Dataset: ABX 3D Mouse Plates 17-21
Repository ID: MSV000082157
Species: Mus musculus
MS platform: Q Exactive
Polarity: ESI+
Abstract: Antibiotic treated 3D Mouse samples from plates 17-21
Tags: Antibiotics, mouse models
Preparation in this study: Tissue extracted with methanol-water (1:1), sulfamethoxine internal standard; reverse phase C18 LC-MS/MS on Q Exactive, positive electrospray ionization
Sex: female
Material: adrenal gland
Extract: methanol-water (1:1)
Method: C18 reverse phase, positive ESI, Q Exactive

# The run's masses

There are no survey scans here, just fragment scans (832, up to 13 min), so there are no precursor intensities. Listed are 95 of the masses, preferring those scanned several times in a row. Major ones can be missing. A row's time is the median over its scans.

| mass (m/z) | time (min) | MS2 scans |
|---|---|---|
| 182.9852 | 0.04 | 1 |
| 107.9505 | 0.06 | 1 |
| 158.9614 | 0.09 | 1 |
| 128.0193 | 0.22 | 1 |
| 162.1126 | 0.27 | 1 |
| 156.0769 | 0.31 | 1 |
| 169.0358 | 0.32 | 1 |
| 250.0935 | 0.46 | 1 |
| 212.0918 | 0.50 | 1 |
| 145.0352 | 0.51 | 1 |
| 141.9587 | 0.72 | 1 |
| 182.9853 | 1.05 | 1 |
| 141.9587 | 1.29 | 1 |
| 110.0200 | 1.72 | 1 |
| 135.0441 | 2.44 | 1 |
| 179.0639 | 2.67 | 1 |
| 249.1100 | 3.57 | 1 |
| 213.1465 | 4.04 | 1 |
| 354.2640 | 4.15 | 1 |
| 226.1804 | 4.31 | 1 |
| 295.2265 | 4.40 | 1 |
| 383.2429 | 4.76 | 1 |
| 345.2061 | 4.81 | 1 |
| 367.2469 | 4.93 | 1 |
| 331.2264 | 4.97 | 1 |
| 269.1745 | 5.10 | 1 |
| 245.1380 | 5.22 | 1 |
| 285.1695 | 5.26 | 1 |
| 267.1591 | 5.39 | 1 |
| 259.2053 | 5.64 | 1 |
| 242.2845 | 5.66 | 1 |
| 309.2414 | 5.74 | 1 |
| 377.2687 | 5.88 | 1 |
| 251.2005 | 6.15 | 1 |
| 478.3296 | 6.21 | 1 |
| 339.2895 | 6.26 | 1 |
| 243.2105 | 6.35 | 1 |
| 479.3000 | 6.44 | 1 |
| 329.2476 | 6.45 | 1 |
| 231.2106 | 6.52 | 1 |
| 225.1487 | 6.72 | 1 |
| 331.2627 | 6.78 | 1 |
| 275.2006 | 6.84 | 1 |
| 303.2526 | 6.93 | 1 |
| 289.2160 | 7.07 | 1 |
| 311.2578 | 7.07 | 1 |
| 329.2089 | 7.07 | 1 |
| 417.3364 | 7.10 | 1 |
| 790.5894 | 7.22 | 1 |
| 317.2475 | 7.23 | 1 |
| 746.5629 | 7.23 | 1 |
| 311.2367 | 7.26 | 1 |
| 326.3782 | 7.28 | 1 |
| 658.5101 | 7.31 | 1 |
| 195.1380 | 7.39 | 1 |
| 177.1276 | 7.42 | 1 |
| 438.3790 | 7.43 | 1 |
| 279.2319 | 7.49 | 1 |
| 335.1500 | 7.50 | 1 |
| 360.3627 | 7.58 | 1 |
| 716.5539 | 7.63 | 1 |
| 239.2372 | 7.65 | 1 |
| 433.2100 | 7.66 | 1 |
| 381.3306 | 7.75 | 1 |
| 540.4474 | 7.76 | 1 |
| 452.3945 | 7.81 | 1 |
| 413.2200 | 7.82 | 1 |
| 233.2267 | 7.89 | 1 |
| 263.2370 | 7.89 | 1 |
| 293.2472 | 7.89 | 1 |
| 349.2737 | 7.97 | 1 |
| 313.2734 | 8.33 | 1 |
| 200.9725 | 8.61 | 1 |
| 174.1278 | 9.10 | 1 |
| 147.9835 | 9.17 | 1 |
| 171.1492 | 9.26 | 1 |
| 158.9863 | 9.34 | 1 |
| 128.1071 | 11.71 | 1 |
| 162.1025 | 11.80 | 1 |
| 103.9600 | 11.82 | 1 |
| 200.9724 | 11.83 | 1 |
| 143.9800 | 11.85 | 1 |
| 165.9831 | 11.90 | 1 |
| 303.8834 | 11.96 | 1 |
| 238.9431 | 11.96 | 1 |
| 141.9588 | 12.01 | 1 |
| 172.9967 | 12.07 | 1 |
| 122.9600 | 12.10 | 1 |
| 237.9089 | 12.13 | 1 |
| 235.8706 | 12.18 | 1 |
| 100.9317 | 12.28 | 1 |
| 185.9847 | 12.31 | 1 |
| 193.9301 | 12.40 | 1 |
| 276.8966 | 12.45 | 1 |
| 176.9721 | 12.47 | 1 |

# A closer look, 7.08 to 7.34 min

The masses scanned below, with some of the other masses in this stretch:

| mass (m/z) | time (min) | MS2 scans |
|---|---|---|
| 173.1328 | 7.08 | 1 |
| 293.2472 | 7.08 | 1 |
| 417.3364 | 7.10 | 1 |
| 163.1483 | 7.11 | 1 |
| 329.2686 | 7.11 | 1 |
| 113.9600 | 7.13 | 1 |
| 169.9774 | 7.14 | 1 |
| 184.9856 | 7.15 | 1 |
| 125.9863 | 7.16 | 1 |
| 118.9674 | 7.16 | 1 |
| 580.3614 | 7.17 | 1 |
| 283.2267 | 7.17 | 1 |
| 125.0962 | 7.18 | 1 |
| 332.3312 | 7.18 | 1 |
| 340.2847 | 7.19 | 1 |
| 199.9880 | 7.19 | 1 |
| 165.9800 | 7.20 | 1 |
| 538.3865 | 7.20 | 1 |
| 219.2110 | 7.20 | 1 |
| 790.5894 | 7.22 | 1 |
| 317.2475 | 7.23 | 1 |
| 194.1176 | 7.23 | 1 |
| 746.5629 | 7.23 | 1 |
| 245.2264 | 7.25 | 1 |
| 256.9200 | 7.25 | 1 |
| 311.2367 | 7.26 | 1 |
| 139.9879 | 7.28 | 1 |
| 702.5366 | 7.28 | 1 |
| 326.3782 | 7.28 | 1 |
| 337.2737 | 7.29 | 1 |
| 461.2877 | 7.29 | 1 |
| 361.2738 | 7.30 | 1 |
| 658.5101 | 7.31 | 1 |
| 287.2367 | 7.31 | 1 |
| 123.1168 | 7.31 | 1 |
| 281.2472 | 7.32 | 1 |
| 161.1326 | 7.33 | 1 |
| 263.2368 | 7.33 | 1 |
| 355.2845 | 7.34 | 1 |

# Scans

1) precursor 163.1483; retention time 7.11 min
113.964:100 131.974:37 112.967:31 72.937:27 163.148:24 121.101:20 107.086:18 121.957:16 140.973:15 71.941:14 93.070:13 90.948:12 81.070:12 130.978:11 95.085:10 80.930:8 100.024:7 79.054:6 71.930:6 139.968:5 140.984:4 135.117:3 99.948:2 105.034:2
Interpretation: Ion formula C12H19+; adduct and structure open. A better scan would help confirm this. Much of the strong signal is not assigned to this ion.

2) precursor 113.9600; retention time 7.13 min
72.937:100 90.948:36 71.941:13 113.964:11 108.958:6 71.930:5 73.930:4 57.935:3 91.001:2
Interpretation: Reads as inorganic or metal-containing ion. Estimated probability 0.80.

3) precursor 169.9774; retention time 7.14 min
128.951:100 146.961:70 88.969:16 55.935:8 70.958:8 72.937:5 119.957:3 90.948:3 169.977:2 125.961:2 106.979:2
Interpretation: Reads as inorganic or metal-containing ion. Estimated probability 0.80.

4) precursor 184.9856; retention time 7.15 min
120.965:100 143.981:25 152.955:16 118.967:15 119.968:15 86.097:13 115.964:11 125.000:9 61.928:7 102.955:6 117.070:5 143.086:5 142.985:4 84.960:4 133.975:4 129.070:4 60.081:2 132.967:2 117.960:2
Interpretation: Reads as inorganic or metal-containing ion. Estimated probability 0.80.

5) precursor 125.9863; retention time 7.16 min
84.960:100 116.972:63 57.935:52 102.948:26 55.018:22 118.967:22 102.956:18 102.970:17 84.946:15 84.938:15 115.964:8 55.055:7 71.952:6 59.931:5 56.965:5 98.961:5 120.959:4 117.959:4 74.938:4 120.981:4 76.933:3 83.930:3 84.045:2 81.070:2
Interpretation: Reads as inorganic or metal-containing ion. Estimated probability 0.80.

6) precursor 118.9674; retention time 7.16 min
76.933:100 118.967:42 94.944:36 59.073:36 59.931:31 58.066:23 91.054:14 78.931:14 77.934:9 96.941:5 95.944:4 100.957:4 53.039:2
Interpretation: Reads as inorganic or metal-containing ion. Estimated probability 0.80.

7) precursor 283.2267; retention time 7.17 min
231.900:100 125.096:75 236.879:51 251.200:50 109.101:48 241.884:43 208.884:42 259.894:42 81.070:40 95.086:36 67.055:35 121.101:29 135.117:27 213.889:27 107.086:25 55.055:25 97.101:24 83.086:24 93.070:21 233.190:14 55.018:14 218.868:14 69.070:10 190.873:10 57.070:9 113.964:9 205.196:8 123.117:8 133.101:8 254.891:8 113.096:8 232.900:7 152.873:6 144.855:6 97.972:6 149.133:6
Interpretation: Tentative composition C17H31O3+. Estimated probability 0.70.
Peak formulas, by exact mass: 251.200 C16H27O2+ loss of CH4O | 233.190 C16H25O+ | 205.196 C15H25+ loss of C2H6O3 | 149.133 C11H17+ | 135.117 C10H15+ | 133.101 C10H13+ | 125.096 C8H13O+ | 123.117 C9H15+ | 121.101 C9H13+ | 113.096 C7H13O+ | 109.101 C8H13+ | 107.086 C8H11+ | 97.101 C7H13+ | 95.086 C7H11+ | 93.070 C7H9+ | 83.086 C6H11+ | 81.070 C6H9+ | 69.070 C5H9+ | 67.055 C5H7+ | 57.070 C4H9+ | 55.055 C4H7+ | 55.018 C3H3O+

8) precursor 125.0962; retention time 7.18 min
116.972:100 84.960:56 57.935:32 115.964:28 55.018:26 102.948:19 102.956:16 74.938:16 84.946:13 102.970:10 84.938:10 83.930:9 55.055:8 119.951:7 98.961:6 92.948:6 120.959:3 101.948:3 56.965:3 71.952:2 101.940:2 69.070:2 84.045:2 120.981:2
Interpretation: Ion formula C8H13O+; adduct and structure open. A better scan would help confirm this. Much of the strong signal is not assigned to this ion.

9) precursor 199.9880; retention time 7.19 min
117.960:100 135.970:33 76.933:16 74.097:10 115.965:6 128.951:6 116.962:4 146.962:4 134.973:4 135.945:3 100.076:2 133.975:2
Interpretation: Reads as inorganic or metal-containing ion. Estimated probability 0.80.

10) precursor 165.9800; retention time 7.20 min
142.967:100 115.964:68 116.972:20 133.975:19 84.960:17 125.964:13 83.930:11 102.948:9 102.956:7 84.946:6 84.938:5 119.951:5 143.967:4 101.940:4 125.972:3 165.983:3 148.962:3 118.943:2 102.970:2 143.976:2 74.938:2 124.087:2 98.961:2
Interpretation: Reads as inorganic or metal-containing ion. Estimated probability 0.80.

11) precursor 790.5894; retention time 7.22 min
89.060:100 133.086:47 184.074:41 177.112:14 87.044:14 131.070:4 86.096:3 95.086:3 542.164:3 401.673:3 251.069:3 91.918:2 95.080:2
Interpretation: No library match. No formula scored well. Fragments with one fitting formula: 133.086 C6H13O3+, 89.060 C4H9O2+, 87.044 C4H7O2+.

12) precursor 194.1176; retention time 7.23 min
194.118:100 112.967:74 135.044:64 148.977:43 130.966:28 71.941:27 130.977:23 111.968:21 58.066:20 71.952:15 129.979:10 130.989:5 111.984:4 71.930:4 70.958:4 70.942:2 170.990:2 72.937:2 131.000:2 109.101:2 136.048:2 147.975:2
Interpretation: Ion formula C11H16NO2+; adduct and structure open. Much of the strong signal is not assigned to this ion.

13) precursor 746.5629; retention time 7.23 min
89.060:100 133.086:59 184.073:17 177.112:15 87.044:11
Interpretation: Tentative composition C37H80NO13+. Estimated probability 0.66. Class: Organooxygen compounds.
Peak formulas, by exact mass: 177.112 C8H17O4+ | 133.086 C6H13O3+ | 89.060 C4H9O2+ | 87.044 C4H7O2+
Ranked candidates for C37H76O13 [M+NH4]+: CCCCCCCCCCCCCOCCOCCOCCOCCOCCOCCOCCOCCOCCOCCOCCOCCO 16% | CCCCCCCCCCCC(C)OCCOCCOCCOCCOCCOCCOCCOCCOCCOCCOCCOCCO (in silico) 6% | other 78%

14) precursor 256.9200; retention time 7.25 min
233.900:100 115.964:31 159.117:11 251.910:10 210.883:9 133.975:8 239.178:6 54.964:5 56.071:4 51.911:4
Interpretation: Reads as inorganic or metal-containing ion. Estimated probability 0.80.

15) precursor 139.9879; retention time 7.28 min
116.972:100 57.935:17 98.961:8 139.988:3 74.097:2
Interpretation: Reads as inorganic or metal-containing ion. A better scan would help confirm this. Estimated probability 0.78.

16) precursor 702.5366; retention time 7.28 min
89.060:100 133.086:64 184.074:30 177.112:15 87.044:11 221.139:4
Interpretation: C35H76NO12+; most likely C35H72O12 as [M+NH4]+. No structure assigned. Estimated probability 0.84. Class: Organooxygen compounds.
Peak formulas, by exact mass: 221.139 C10H21O5+ | 177.112 C8H17O4+ | 133.086 C6H13O3+ | 89.060 C4H9O2+ | 87.044 C4H7O2+
Ranked candidates for C35H72O12 [M+NH4]+: CCCCCCCCCCCCCOCCOCCOCCOCCOCCOCCOCCOCCOCCOCCOCCO 46% | CC(C)CCCCCCCCCCOCCOCCOCCOCCOCCOCCOCCOCCOCCOCCOCCO 4% | other 50%

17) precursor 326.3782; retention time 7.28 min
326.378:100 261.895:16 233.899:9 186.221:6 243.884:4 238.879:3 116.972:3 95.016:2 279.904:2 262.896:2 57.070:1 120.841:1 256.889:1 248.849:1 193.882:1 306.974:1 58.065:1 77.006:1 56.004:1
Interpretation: Tentative composition C22H48N+.

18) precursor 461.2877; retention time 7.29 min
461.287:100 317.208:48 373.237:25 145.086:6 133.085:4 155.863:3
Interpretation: Tentative composition C25H42NaO6+. A better scan would help confirm this. Estimated probability 0.88.
Peak formulas, by exact mass: 461.287 C25H42NaO6+ (precursor) | 373.237 C23H33O4+ | 317.208 C18H30NaO3+ | 145.086 C7H13O3+
Ranked candidates for C25H42O6 [M+Na]+: krempfielin N, C=C1C(O)CC(C(C)C)C2C1C1CC(C)(O)C(OC)CCC(C)(OC(=O)CCC)C2O1 19% | krempfielin B, C=C1CCC(C(C)C)C2C1C1OC2C(C)(OC(=O)CCC)CCC(OC)C(C)(O)C1O 9% | other 72%

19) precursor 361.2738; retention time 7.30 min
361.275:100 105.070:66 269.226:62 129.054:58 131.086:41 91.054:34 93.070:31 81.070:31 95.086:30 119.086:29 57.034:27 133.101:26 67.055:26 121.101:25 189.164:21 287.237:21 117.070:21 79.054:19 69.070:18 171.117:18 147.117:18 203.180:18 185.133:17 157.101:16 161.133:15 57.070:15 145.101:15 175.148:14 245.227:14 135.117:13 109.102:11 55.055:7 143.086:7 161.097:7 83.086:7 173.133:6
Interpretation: Likely the lipid MG 20:4 (C23H38O4, [M+H-H2O]+). Estimated probability 0.71.
Peak formulas, by exact mass: 361.275 C23H37O3+ (precursor) | 287.237 C20H31O+ loss of C3H6O2 | 269.226 C20H29+ loss of C3H8O3 | 245.227 C18H29+ | 203.180 C15H23+ | 189.164 C14H21+ | 185.133 C14H17+ | 175.148 C13H19+ | 173.133 C13H17+ | 171.117 C13H15+ | 161.133 C12H17+ | 161.097 C11H13O+ | 157.101 C12H13+ | 147.117 C11H15+ | 145.101 C11H13+ | 143.086 C11H11+ | 135.117 C10H15+ | 133.101 C10H13+ | 131.086 C10H11+ | 129.054 C6H9O3+ | 121.101 C9H13+ | 119.086 C9H11+ | 117.070 C9H9+ | 109.102 C8H13+ | 105.070 C8H9+ | 95.086 C7H11+ | 93.070 C7H9+ | 91.054 C7H7+ | 83.086 C6H11+ | 81.070 C6H9+ | 79.054 C6H7+ | 69.070 C5H9+ | 67.055 C5H7+ | 57.070 C4H9+ | 57.034 C3H5O+ | 55.055 C4H7+

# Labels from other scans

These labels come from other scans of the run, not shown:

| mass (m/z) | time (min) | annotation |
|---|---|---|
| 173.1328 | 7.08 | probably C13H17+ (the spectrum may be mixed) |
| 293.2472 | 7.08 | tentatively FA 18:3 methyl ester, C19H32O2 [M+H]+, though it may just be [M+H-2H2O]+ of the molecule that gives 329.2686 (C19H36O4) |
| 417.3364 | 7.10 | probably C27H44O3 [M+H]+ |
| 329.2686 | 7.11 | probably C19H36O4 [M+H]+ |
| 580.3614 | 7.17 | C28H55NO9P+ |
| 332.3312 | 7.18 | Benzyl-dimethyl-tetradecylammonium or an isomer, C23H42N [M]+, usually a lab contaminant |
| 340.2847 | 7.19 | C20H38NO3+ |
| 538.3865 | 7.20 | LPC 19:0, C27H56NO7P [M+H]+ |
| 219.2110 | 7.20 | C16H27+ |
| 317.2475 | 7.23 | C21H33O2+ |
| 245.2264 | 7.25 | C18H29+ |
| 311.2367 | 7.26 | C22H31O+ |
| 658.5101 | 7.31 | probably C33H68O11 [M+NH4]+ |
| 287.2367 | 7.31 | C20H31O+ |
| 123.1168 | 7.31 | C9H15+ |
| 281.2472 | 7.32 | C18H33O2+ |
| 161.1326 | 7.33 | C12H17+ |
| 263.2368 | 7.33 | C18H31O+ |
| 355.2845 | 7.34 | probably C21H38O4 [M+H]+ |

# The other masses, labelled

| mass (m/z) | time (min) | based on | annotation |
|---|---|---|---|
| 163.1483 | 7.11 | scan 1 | probably C12H19+ (the spectrum may be mixed) |
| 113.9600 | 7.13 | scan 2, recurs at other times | probably an inorganic or metal-containing ion (perhaps background, or a peak's tail) |
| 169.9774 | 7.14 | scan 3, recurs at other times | probably an inorganic or metal-containing ion (perhaps background, or a peak's tail) |
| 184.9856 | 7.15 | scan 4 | probably an inorganic or metal-containing ion |
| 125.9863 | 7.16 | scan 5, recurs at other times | probably an inorganic or metal-containing ion (perhaps background, or a peak's tail) |
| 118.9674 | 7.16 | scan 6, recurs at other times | probably an inorganic or metal-containing ion (perhaps background, or a peak's tail) |
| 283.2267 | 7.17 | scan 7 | tentatively C17H31O3+ |
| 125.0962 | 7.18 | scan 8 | probably C8H13O+ (the spectrum may be mixed) |
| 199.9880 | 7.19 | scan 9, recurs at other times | probably an inorganic or metal-containing ion (perhaps background, or a peak's tail) |
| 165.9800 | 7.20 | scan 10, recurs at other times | probably an inorganic or metal-containing ion (perhaps background, or a peak's tail) |
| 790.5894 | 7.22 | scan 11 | unknown |
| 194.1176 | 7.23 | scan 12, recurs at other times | probably C11H16NO2+ (the spectrum may be mixed) (perhaps background, or a peak's tail) |
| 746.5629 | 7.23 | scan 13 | tentatively C37H80NO13+ |
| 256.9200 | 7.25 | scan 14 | probably an inorganic or metal-containing ion |
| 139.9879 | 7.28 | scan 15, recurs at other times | probably an inorganic or metal-containing ion (perhaps background, or a peak's tail) |
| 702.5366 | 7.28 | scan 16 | probably C35H72O12 [M+NH4]+ |
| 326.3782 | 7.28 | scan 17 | tentatively C22H48N+ |
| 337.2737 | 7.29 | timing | probably [M+H-H2O]+ of the molecule that gives 355.2845 (C21H38O4) |
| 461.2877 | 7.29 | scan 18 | tentatively C25H42NaO6+ |
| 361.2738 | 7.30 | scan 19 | likely MG 20:4, C23H38O4 [M+H-H2O]+ |

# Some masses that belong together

- At 7.34 min, 2 masses probably come from one molecule, C21H38O4: 355.2845 [M+H]+ and 337.2737 [M+H-H2O]+.